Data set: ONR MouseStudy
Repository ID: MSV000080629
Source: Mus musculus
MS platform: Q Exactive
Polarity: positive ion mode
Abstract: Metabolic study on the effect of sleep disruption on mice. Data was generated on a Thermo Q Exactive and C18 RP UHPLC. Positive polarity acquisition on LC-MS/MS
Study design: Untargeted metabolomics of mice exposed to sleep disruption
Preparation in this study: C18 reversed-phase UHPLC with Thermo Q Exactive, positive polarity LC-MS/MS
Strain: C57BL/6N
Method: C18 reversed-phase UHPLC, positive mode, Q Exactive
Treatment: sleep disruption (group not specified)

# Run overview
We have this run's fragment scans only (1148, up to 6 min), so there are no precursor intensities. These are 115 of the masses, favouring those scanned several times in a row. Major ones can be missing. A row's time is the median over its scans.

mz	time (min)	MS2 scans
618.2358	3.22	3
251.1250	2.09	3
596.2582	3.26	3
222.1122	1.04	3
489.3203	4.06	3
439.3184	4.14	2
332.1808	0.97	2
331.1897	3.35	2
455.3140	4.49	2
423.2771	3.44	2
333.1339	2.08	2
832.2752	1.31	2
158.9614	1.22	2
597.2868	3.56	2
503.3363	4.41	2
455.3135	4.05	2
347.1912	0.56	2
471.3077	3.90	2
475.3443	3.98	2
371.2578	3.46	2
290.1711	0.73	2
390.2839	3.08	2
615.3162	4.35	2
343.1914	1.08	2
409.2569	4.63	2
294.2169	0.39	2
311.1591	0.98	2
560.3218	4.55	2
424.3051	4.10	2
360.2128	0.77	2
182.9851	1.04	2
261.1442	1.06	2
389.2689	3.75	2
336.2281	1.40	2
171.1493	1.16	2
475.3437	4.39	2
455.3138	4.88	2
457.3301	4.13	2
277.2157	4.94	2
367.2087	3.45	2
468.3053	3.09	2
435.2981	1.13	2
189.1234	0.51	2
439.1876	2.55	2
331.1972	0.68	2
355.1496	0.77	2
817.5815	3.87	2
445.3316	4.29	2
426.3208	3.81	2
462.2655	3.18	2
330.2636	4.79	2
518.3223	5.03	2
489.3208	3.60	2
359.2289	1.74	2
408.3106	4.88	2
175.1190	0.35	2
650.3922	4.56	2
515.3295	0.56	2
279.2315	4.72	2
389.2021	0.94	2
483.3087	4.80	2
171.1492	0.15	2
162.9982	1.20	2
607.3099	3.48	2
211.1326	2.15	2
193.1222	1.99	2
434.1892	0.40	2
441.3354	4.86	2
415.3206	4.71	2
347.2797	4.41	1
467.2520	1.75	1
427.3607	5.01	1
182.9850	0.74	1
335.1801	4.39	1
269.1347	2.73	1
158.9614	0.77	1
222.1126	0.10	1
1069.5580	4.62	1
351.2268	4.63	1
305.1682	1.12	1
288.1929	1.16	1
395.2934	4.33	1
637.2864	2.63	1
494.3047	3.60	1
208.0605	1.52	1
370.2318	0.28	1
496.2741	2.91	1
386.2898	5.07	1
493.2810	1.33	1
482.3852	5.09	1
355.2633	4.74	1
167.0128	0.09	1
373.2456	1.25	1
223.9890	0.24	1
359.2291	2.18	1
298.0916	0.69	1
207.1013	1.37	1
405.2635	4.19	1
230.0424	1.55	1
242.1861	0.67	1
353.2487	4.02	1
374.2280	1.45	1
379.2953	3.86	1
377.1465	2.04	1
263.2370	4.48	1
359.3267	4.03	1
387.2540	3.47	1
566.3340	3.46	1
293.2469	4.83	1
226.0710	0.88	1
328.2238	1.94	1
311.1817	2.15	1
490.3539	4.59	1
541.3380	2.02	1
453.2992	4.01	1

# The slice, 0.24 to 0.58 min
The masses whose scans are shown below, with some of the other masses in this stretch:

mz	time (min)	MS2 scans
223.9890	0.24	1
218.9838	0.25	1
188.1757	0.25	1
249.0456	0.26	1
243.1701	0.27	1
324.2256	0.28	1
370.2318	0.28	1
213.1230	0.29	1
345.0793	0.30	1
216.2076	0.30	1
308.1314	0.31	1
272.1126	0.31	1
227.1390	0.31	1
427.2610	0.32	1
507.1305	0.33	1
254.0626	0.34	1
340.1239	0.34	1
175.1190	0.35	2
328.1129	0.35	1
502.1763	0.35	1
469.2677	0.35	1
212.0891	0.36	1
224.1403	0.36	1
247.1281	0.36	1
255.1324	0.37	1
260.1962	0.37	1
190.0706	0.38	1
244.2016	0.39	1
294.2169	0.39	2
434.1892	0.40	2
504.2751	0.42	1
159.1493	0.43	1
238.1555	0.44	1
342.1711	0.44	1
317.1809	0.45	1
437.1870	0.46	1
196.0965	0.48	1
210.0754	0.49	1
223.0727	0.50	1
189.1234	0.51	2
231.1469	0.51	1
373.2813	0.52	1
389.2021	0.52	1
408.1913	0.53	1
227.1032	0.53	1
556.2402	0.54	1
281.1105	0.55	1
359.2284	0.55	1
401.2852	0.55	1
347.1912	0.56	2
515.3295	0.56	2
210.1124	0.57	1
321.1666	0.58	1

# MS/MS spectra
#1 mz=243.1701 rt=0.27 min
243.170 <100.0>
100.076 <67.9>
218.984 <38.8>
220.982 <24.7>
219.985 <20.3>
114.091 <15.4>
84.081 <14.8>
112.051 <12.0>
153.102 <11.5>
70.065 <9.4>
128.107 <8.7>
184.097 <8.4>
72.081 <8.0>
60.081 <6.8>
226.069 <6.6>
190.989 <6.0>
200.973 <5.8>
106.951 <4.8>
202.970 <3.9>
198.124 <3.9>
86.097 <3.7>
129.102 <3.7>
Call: Ion formula probably C12H23N2O3+. (p = 0.53).
Assigned peaks:
  60.081: C3H10N+ (C9H13NO3 lost)
  70.065: C4H8N+ (C8H15NO3 lost)
  72.081: C4H10N+ (C8H13NO3 lost)
  84.081: C5H10N+ (C7H13NO3 lost)
  86.097: C5H12N+ (C7H11NO3 lost)
  100.076: C5H10NO+ (C7H13NO2 lost)
  114.091: C6H12NO+ (C6H11NO2 lost)
  128.107: C7H14NO+ (C5H9NO2 lost)
  129.102: C6H13N2O+ (C6H10O2 lost)
  153.102: C8H13N2O+ (C4H10O2 lost)
  184.097: C9H14NO3+ (C3H9N lost)
  243.170: C12H23N2O3+ precursor

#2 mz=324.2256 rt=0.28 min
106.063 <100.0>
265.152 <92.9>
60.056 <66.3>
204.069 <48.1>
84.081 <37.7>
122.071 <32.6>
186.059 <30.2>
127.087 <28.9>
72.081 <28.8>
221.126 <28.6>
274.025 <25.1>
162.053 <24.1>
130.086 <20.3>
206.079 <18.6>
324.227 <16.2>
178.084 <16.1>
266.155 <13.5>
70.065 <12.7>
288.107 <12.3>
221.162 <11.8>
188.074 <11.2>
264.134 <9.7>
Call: Neutral losses: C3H9N to 265.152. Fragments with one fitting formula: 84.081 C5H10N+, 72.081 C4H10N+, 70.065 C4H8N+.

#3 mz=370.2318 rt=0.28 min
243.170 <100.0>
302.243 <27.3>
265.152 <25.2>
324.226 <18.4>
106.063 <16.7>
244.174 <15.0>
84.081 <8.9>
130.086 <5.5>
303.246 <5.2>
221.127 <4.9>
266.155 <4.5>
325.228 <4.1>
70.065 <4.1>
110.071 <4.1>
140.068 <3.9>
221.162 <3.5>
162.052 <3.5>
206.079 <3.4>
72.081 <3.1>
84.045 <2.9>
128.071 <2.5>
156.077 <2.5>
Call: Neutral losses: CH2O2 to 324.226. Fragments with one fitting formula: 84.081 C5H10N+.

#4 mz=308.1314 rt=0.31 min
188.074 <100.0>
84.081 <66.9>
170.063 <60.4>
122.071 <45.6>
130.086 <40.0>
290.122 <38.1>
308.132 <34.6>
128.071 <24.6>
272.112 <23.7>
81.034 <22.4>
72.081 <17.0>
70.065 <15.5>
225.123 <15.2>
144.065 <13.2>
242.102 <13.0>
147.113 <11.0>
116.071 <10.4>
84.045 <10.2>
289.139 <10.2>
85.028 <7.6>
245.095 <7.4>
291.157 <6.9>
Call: Neutral losses: H2O to 290.122. Ranked ion formulas (unconfirmed): C16H22NO3S+ 0.54. Top candidate: [M+H]+ of C16H21NO3S. Under C16H22NO3S+: peaks explained: 290.122 C16H20NO2S+, 188.074 C8H14NO2S+, 170.063 C8H12NOS+, 144.065 C6H10NO3+, 130.086 C6H12NO2+, 128.071 C6H10NO2+, 116.071 C5H10NO2+, 85.028 C4H5O2+, 84.081 C5H10N+, 84.045 C4H6NO+, 81.034 C5H5O+, 72.081 C4H10N+, 70.065 C4H8N+.

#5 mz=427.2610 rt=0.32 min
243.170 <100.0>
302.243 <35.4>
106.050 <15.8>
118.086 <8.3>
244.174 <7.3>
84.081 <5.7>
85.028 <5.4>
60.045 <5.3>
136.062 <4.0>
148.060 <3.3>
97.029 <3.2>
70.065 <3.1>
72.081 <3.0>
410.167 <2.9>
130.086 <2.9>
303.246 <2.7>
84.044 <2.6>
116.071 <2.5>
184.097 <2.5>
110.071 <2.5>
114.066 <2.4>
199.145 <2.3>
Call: Fragments with one fitting formula: 118.086 C5H12NO2+, 106.050 C3H8NO3+, 85.028 C4H5O2+, 84.081 C5H10N+, 60.045 C2H6NO+.

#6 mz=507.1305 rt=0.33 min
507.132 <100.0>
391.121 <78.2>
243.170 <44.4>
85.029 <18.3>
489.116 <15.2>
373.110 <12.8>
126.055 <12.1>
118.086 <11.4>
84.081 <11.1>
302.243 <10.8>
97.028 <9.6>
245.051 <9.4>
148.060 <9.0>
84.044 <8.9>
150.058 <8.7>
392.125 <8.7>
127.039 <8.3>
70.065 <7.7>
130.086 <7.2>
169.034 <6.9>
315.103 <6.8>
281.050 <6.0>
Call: Fragments with one fitting formula: 118.086 C5H12NO2+, 85.029 C4H5O2+, 84.081 C5H10N+, 84.044 C4H6NO+, 70.065 C4H8N+.

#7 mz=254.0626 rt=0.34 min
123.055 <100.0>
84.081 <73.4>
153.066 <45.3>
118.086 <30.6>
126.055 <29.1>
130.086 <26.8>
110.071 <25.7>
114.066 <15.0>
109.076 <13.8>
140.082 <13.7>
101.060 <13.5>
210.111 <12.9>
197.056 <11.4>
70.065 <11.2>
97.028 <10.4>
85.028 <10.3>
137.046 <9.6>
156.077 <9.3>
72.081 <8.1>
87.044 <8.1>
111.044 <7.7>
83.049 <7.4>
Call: Fragments with one fitting formula: 118.086 C5H12NO2+, 87.044 C4H7O2+, 85.028 C4H5O2+, 84.081 C5H10N+, 72.081 C4H10N+, 70.065 C4H8N+.

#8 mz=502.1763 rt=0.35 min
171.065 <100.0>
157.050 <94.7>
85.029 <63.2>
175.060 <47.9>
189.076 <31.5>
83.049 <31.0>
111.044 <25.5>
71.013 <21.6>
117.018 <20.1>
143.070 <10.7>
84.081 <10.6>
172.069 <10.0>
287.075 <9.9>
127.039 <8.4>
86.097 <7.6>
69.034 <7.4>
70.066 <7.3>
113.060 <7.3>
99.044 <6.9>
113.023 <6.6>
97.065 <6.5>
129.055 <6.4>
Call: Ion formula probably C18H32NO15+. (p = 0.54).
Assigned peaks:
  69.034: C4H5O+
  71.013: C3H3O2+
  83.049: C5H7O+
  85.029: C4H5O2+
  97.065: C6H9O+
  99.044: C5H7O2+
  111.044: C6H7O2+
  113.023: C5H5O3+
  113.060: C6H9O2+
  117.018: C4H5O4+
  127.039: C6H7O3+
  129.055: C6H9O3+
  143.070: C7H11O3+
  157.050: C7H9O4+
  171.065: C8H11O4+
  175.060: C7H11O5+
  189.076: C8H13O5+

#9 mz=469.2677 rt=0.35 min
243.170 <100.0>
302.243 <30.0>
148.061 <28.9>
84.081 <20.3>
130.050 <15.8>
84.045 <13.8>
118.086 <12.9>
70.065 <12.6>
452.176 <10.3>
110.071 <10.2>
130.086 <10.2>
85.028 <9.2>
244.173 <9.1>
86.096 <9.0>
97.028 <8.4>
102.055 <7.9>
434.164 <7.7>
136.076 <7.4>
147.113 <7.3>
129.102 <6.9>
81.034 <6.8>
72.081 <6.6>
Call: Fragments with one fitting formula: 147.113 C6H15N2O2+, 130.050 C5H8NO3+, 118.086 C5H12NO2+, 102.055 C4H8NO2+, 86.096 C5H12N+, 85.028 C4H5O2+, 84.081 C5H10N+, 84.045 C4H6NO+, 72.081 C4H10N+, 70.065 C4H8N+.

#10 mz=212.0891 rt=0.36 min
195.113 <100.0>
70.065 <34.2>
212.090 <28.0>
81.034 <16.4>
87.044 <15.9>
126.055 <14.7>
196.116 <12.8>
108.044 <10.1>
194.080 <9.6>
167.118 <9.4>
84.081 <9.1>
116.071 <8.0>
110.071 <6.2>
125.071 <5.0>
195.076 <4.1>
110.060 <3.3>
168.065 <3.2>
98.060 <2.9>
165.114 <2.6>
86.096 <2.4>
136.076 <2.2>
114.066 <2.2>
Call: Ion formula C8H15NNaO4+; adduct and structure open. Another ion of the same compound would help confirm this.

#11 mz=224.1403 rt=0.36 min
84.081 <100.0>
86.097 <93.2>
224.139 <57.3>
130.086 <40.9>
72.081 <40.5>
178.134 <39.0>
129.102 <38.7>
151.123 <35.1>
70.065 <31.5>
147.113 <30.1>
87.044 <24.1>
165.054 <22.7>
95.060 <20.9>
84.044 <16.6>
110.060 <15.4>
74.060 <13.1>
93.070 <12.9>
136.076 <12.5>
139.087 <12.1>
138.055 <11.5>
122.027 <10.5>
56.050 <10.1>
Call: Likely formula C11H17N3O2 ([M+H]+, ion C11H18N3O2+). (p = 0.74).
Chance of each structure for C11H17N3O2 [M+H]+:
  0.35 CC(C)CC1NC(C(=O)O)Cc2[nH]cnc21
  0.03 2-(cyclopentylamino)-3-(1H-imidazol-5-yl)propanoic acid, O=C(O)C(Cc1cnc[nH]1)NC1CCCC1
  0.03 CCCCC1NC(C(=O)O)Cc2[nH]cnc21 (in silico)
  0.59 none of these
Assigned peaks:
  56.050: C3H6N+ (C8H12N2O2 lost)
  70.065: C4H8N+ (C7H10N2O2 lost)
  72.081: C4H10N+ (C7H8N2O2 lost)
  74.060: C3H8NO+ (C8H10N2O lost)
  84.044: C4H6NO+ (C7H12N2O lost)
  84.081: C5H10N+ (C6H8N2O2 lost)
  86.097: C5H12N+ (C6H6N2O2 lost)
  87.044: C4H7O2+ (C7H11N3 lost)
  93.070: C7H9+ (C4H9N3O2 lost)
  95.060: C5H7N2+ (C6H11NO2 lost)
  110.060: C6H8NO+ (C5H10N2O lost)
  129.102: C6H13N2O+ (C5H5NO lost)
  130.086: C6H12NO2+ (C5H6N2 lost)
  136.076: C8H10NO+ (C3H8N2O lost)
  138.055: C7H8NO2+ (C4H10N2 lost)
  139.087: C7H11N2O+ (C4H7NO lost)
  147.113: C6H15N2O2+ (C5H3N lost)
  151.123: C9H15N2+ (C2H3NO2 lost)
  178.134: C10H16N3+ (CH2O2 lost)
  224.139: C11H18N3O2+ precursor

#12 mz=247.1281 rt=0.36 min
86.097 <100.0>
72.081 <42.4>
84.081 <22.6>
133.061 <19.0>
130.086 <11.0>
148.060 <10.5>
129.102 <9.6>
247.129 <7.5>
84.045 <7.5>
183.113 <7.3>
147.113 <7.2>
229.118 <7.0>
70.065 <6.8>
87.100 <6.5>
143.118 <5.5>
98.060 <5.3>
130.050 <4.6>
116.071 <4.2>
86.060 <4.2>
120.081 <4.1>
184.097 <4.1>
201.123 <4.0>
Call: Likely formula C10H18N2O5 ([M+H]+, ion C10H19N2O5+). (p = 0.96). Class: Carboxylic acids and derivatives.
Chance of each structure for C10H18N2O5 [M+H]+:
  0.13 Ile-Asp, CCC(C)C(N)C(=O)NC(CC(=O)O)C(=O)O
  0.11 Leu-Asp, CC(C)CC(N)C(=O)NC(CC(=O)O)C(=O)O
  0.07 Asp-Ile, CCC(C)C(NC(=O)C(N)CC(=O)O)C(=O)O
  0.69 none of these
Assigned peaks:
  70.065: C4H8N+ (C6H11NO5 lost)
  72.081: C4H10N+ (C6H9NO5 lost)
  84.045: C4H6NO+ (C6H13NO4 lost)
  84.081: C5H10N+ (C5H9NO5 lost)
  86.060: C4H8NO+ (C6H11NO4 lost)
  86.097: C5H12N+ (C5H7NO5 lost)
  98.060: C5H8NO+ (C5H11NO4 lost)
  116.071: C5H10NO2+ (C5H9NO3 lost)
  120.081: C8H10N+
  129.102: C6H13N2O+ (C4H6O4 lost)
  130.050: C5H8NO3+ (C5H11NO2 lost)
  130.086: C6H12NO2+ (C4H7NO3 lost)
  133.061: C4H9N2O3+ (C6H10O2 lost)
  143.118: C7H15N2O+ (C3H4O4 lost)
  147.113: C6H15N2O2+ (C4H4O3 lost)
  148.060: C5H10NO4+ (C5H9NO lost)
  183.113: C9H15N2O2+ (CH2O2 + H2O lost)
  184.097: C9H14NO3+ (CH5NO2 lost)
  229.118: C10H17N2O4+ (H2O lost)
  247.129: C10H19N2O5+ precursor

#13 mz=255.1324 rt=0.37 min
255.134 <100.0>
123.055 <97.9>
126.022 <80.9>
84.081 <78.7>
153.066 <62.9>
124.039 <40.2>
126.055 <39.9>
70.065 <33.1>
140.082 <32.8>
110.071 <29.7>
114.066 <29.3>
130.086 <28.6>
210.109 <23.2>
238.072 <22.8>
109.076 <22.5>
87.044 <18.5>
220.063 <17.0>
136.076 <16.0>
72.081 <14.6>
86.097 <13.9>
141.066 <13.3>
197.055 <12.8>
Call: Ion formula probably C12H19N2O4+. (p = 0.72).
Assigned peaks:
  70.065: C4H8N+ (C8H11NO4 lost)
  72.081: C4H10N+ (C8H9NO4 lost)
  84.081: C5H10N+ (C7H9NO4 lost)
  86.097: C5H12N+ (C7H7NO4 lost)
  87.044: C4H7O2+ (C8H12N2O2 lost)
  109.076: C6H9N2+ (C6H10O4 lost)
  123.055: C6H7N2O+ (C6H12O3 lost)
  124.039: C6H6NO2+ (C6H13NO2 lost)
  126.055: C6H8NO2+ (C6H11NO2 lost)
  130.086: C6H12NO2+ (C6H7NO2 lost)
  136.076: C8H10NO+ (C4H9NO3 lost)
  141.066: C6H9N2O2+ (C6H10O2 lost)
  153.066: C7H9N2O2+ (C5H10O2 lost)
  197.055: C8H9N2O4+ (C4H10 lost)
  255.134: C12H19N2O4+ precursor

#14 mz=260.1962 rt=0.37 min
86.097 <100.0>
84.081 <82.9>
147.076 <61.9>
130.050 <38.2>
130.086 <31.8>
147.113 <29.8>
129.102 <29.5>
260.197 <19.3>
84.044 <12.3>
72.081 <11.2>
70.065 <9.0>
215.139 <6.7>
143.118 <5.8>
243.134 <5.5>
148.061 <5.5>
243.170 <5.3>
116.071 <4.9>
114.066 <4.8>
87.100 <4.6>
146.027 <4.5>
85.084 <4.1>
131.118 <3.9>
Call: Likely formula C12H25N3O3 ([M+H]+, ion C12H26N3O3+). (p = 0.96). Class: Carboxylic acids and derivatives.
Chance of each structure for C12H25N3O3 [M+H]+:
  0.09 Lysyl-Isoleucine, CCC(C)C(NC(=O)C(N)CCCCN)C(=O)O
  0.05 isoleucyl-lysine, CCC(C)C(N)C(=O)NC(CCCCN)C(=O)O
  0.05 H-Lys-Leu-OH, CC(C)CC(NC(=O)C(N)CCCCN)C(=O)O
  0.03 6-amino-2-(2-aminohexanoylamino)hexanoic acid, CCCCC(N)C(=O)NC(CCCCN)C(=O)O
  0.78 none of these
Assigned peaks:
  70.065: C4H8N+ (C8H18N2O3 lost)
  72.081: C4H10N+ (C8H16N2O3 lost)
  84.044: C4H6NO+ (C8H20N2O2 lost)
  84.081: C5H10N+ (C7H16N2O3 lost)
  86.097: C5H12N+ (C7H14N2O3 lost)
  114.066: C4H8N3O+ (C8H18O2 lost)
  116.071: C5H10NO2+ (C7H16N2O lost)
  129.102: C6H13N2O+ (C6H13NO2 lost)
  130.050: C5H8NO3+ (C7H18N2 lost)
  130.086: C6H12NO2+ (C6H14N2O lost)
  143.118: C7H15N2O+ (C5H11NO2 lost)
  147.076: C5H11N2O3+ (C7H15N lost)
  147.113: C6H15N2O2+ (C6H11NO lost)
  215.139: C10H19N2O3+ (C2H7N lost)
  243.170: C12H23N2O3+ (NH3 lost)
  260.197: C12H26N3O3+ precursor

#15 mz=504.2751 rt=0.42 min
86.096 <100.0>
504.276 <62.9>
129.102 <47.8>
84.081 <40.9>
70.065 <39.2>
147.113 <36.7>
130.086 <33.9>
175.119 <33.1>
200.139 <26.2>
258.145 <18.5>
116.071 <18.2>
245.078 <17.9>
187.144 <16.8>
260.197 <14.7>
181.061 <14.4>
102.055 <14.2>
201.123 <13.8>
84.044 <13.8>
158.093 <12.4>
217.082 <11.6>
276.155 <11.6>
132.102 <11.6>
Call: Fragments with one fitting formula: 147.113 C6H15N2O2+, 116.071 C5H10NO2+, 102.055 C4H8NO2+, 86.096 C5H12N+, 84.081 C5H10N+, 84.044 C4H6NO+, 70.065 C4H8N+.

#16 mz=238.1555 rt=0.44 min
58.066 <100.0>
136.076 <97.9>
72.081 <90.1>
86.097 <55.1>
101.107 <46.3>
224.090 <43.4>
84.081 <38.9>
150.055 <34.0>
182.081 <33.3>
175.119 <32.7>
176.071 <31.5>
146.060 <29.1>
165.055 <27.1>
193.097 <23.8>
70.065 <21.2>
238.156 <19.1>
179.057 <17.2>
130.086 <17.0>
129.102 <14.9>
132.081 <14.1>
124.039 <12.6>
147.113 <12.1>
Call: Likely formula C12H19N3O2 ([M+H]+, ion C12H20N3O2+). (p = 0.89).
Assigned peaks:
  58.066: C3H8N+ (C9H12N2O2 lost)
  70.065: C4H8N+ (C8H12N2O2 lost)
  72.081: C4H10N+ (C8H10N2O2 lost)
  84.081: C5H10N+ (C7H10N2O2 lost)
  86.097: C5H12N+ (C7H8N2O2 lost)
  101.107: C5H13N2+ (C7H7NO2 lost)
  124.039: C6H6NO2+ (C6H14N2 lost)
  129.102: C6H13N2O+ (C6H7NO lost)
  130.086: C6H12NO2+ (C6H8N2 lost)
  132.081: C9H10N+ (C3H10N2O2 lost)
  136.076: C8H10NO+ (C4H10N2O lost)
  146.060: C9H8NO+
  147.113: C6H15N2O2+ (C6H5N lost)
  150.055: C8H8NO2+ (C4H12N2 lost)
  193.097: C10H13N2O2+ (C2H7N lost)
  238.156: C12H20N3O2+ precursor

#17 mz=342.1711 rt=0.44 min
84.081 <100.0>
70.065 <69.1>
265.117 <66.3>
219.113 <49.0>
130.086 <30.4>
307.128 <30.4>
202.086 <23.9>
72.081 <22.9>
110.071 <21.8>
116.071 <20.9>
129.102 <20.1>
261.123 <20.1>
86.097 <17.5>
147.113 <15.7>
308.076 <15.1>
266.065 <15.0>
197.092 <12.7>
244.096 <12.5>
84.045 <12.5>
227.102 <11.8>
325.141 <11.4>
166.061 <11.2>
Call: Fragments with one fitting formula: 116.071 C5H10NO2+, 86.097 C5H12N+, 84.081 C5H10N+, 84.045 C4H6NO+, 72.081 C4H10N+, 70.065 C4H8N+.

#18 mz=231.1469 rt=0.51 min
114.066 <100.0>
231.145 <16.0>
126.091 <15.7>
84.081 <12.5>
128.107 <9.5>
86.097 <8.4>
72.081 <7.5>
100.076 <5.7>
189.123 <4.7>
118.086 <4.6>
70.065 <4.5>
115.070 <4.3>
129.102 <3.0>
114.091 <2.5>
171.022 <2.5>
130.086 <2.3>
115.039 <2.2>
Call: Likely formula C9H18N4O3 ([M+H]+, ion C9H19N4O3+). (p = 0.84). Class: Carboxylic acids and derivatives. A better scan would help confirm this.
Assigned peaks:
  70.065: C4H8N+ (C5H11N3O3 lost)
  72.081: C4H10N+ (C5H9N3O3 lost)
  84.081: C5H10N+ (C4H9N3O3 lost)
  86.097: C5H12N+ (C4H7N3O3 lost)
  100.076: C5H10NO+ (C4H9N3O2 lost)
  114.066: C4H8N3O+ (C5H11NO2 lost)
  118.086: C5H12NO2+ (C4H7N3O lost)
  126.091: C7H12NO+ (C2H7N3O2 lost)
  128.107: C7H14NO+ (C2H5N3O2 lost)
  189.123: C8H17N2O3+ (CH2N2 lost)
  231.145: C9H19N4O3+ precursor

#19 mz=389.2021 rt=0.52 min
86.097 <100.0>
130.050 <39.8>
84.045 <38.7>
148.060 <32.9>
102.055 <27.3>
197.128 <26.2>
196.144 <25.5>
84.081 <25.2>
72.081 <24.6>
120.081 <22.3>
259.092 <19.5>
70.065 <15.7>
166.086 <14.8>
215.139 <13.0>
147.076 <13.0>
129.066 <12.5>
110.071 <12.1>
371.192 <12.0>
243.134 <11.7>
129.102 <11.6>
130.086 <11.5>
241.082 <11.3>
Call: [M+H]+ of C16H28N4O7; a weak lead is Leu-Glu-Gln, CC(C)CC(N)C(=O)NC(CCC(=O)O)C(=O)NC(CCC(N)=O)C(=O)O or something close to it. (p = 0.51).
Assigned peaks:
  70.065: C4H8N+
  72.081: C4H10N+
  84.045: C4H6NO+
  84.081: C5H10N+
  86.097: C5H12N+
  102.055: C4H8NO2+
  110.071: C5H8N3+
  120.081: C8H10N+
  129.066: C5H9N2O2+
  129.102: C6H13N2O+
  130.050: C5H8NO3+
  130.086: C6H12NO2+
  147.076: C5H11N2O3+
  148.060: C5H10NO4+
  166.086: C9H12NO2+
  196.144: C10H18N3O+ (C6H11NO6 lost)
  197.128: C10H17N2O2+ (C6H12N2O5 lost)
  215.139: C10H19N2O3+ (C6H10N2O4 lost)
  241.082: C10H13N2O5+ (C6H16N2O2 lost)
  243.134: C11H19N2O4+ (C5H10N2O3 lost)
  259.092: C10H15N2O6+ (C6H14N2O lost)
  371.192: C16H27N4O6+ (H2O lost)

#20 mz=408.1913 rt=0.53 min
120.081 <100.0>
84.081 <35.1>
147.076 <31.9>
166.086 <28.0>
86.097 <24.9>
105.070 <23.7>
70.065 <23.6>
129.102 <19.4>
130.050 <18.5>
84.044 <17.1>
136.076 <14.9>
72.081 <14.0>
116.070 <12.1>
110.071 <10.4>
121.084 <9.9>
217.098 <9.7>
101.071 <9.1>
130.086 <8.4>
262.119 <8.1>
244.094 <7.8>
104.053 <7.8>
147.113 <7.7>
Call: Ranked ion formulas (unconfirmed): C23H26N3O4+ 0.55. Top candidate: [M+H]+ of C23H25N3O4. Under C23H26N3O4+: fragment formulas: 262.119 C13H16N3O3+, 217.098 C12H13N2O2+, 166.086 C9H12NO2+, 147.113 C6H15N2O2+, 147.076 C5H11N2O3+, 136.076 C8H10NO+, 130.086 C6H12NO2+, 130.050 C5H8NO3+, 129.102 C6H13N2O+, 120.081 C8H10N+, 116.070 C5H10NO2+, 110.071 C5H8N3+, 105.070 C8H9+, 101.071 C4H9N2O+, 86.097 C5H12N+, 84.081 C5H10N+, 84.044 C4H6NO+, 72.081 C4H10N+, 70.065 C4H8N+.

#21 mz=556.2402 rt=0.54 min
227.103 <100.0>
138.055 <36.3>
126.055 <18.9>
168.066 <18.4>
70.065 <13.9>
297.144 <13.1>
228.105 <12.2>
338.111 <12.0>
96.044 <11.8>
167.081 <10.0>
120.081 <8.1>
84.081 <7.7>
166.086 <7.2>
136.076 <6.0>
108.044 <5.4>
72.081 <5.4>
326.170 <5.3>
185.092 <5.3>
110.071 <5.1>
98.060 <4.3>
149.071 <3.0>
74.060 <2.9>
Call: Fragments with one fitting formula: 120.081 C8H10N+, 84.081 C5H10N+, 72.081 C4H10N+, 70.065 C4H8N+.

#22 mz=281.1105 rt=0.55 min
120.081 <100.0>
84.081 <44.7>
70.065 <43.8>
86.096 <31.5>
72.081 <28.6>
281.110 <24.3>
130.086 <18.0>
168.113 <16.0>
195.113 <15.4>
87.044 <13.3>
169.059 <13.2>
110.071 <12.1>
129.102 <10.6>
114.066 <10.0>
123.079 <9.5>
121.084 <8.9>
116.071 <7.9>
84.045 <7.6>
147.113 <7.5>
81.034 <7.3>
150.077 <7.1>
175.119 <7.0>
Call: [M+H]+ of C13H16N2O5; a weak lead is H-phe-asp-oh, NC(Cc1ccccc1)C(=O)NC(CC(=O)O)C(=O)O or something close to it. (p = 0.64). Class: Carboxylic acids and derivatives.
Assigned peaks:
  70.065: C4H8N+
  72.081: C4H10N+
  81.034: C5H5O+
  84.045: C4H6NO+ (C9H11NO4 lost)
  84.081: C5H10N+ (C8H7NO5 lost)
  86.096: C5H12N+ (C8H5NO5 lost)
  87.044: C4H7O2+ (C9H10N2O3 lost)
  116.071: C5H10NO2+ (C8H7NO3 lost)
  120.081: C8H10N+ (C5H7NO5 lost)
  129.102: C6H13N2O+ (C7H4O4 lost)
  130.086: C6H12NO2+ (C7H5NO3 lost)
  150.077: C5H12NO4+ (C8H5NO lost)
  195.113: C10H15N2O2+ (C3H2O3 lost)

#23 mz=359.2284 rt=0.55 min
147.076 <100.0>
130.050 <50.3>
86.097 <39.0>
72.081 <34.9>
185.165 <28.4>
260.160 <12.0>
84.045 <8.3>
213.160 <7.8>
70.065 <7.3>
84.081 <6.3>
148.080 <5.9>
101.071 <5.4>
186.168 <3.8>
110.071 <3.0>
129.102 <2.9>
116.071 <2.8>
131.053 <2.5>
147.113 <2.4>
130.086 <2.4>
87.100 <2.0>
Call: Likely formula C16H30N4O5 ([M+H]+, ion C16H31N4O5+). (p = 0.99). Class: Polypeptides.
Chance of each structure for C16H30N4O5 [M+H]+:
  0.21 Val-Leu-Gln, CC(C)CC(NC(=O)C(N)C(C)C)C(=O)NC(CCC(N)=O)C(=O)O
  0.12 Val-Ile-Gln, CCC(C)C(NC(=O)C(N)C(C)C)C(=O)NC(CCC(N)=O)C(=O)O
  0.67 none of these
Assigned peaks:
  70.065: C4H8N+
  72.081: C4H10N+
  84.045: C4H6NO+
  84.081: C5H10N+
  86.097: C5H12N+
  101.071: C4H9N2O+
  130.050: C5H8NO3+
  147.076: C5H11N2O3+
  185.165: C10H21N2O+ (C6H10N2O4 lost)
  213.160: C11H21N2O2+ (C5H10N2O3 lost)
  260.160: C11H22N3O4+ (C5H9NO lost)

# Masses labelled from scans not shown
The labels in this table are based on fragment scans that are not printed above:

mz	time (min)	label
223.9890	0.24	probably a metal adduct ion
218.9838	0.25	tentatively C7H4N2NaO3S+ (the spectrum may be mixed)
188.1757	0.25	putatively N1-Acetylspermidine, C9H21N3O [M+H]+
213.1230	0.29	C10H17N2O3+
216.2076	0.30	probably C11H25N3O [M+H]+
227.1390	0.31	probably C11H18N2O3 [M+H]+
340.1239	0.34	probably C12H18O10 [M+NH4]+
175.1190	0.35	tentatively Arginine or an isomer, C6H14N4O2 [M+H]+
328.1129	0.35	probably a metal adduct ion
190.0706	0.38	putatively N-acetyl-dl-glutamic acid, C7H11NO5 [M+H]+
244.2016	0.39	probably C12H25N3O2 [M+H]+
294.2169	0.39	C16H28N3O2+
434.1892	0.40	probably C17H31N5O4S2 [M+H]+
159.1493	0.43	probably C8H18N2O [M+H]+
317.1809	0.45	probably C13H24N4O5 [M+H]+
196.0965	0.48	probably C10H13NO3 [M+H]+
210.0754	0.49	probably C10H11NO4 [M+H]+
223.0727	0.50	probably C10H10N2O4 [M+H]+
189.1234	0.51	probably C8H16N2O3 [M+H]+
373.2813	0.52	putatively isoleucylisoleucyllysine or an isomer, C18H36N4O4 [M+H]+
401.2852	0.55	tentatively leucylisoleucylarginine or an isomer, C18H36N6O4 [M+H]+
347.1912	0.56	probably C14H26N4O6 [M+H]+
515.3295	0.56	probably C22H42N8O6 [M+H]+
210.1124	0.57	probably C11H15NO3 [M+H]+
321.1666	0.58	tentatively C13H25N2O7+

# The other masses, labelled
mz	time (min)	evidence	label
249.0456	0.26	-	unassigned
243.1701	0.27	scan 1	tentatively C12H23N2O3+
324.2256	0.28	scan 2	unassigned
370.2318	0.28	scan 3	unassigned
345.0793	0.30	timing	probably [M+Na]+ of the molecule that gives 340.1239 (C12H18O10)
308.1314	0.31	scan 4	unassigned
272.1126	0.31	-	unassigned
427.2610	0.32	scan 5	unassigned
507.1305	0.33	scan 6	unassigned
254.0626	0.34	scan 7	unassigned
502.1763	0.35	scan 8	tentatively C18H32NO15+
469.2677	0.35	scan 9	unassigned
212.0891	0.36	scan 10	probably C8H15NNaO4+
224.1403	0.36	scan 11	probably C11H17N3O2 [M+H]+
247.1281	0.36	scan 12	probably C10H18N2O5 [M+H]+
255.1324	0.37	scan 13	tentatively C12H19N2O4+
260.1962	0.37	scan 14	probably C12H25N3O3 [M+H]+
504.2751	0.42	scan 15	unassigned
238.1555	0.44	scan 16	probably C12H19N3O2 [M+H]+
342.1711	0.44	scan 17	unassigned
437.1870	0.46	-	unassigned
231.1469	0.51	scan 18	probably C9H18N4O3 [M+H]+
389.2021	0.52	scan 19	tentatively Leu-Glu-Gln or an isomer, C16H28N4O7 [M+H]+
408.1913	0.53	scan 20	unassigned
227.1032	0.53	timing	probably [M+NH4]+ of the molecule that gives 210.0754 (C10H11NO4)
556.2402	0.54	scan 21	unassigned
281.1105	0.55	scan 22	tentatively H-phe-asp-oh or an isomer, C13H16N2O5 [M+H]+
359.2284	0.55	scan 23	probably C16H30N4O5 [M+H]+

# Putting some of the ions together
- At 0.34 min, 2 masses probably come from one molecule, C12H18O10: 340.1239 [M+NH4]+ and 345.0793 [M+Na]+.
- At 0.49 min, 2 masses probably come from one molecule, C10H11NO4: 210.0754 [M+H]+ and 227.1032 [M+NH4]+.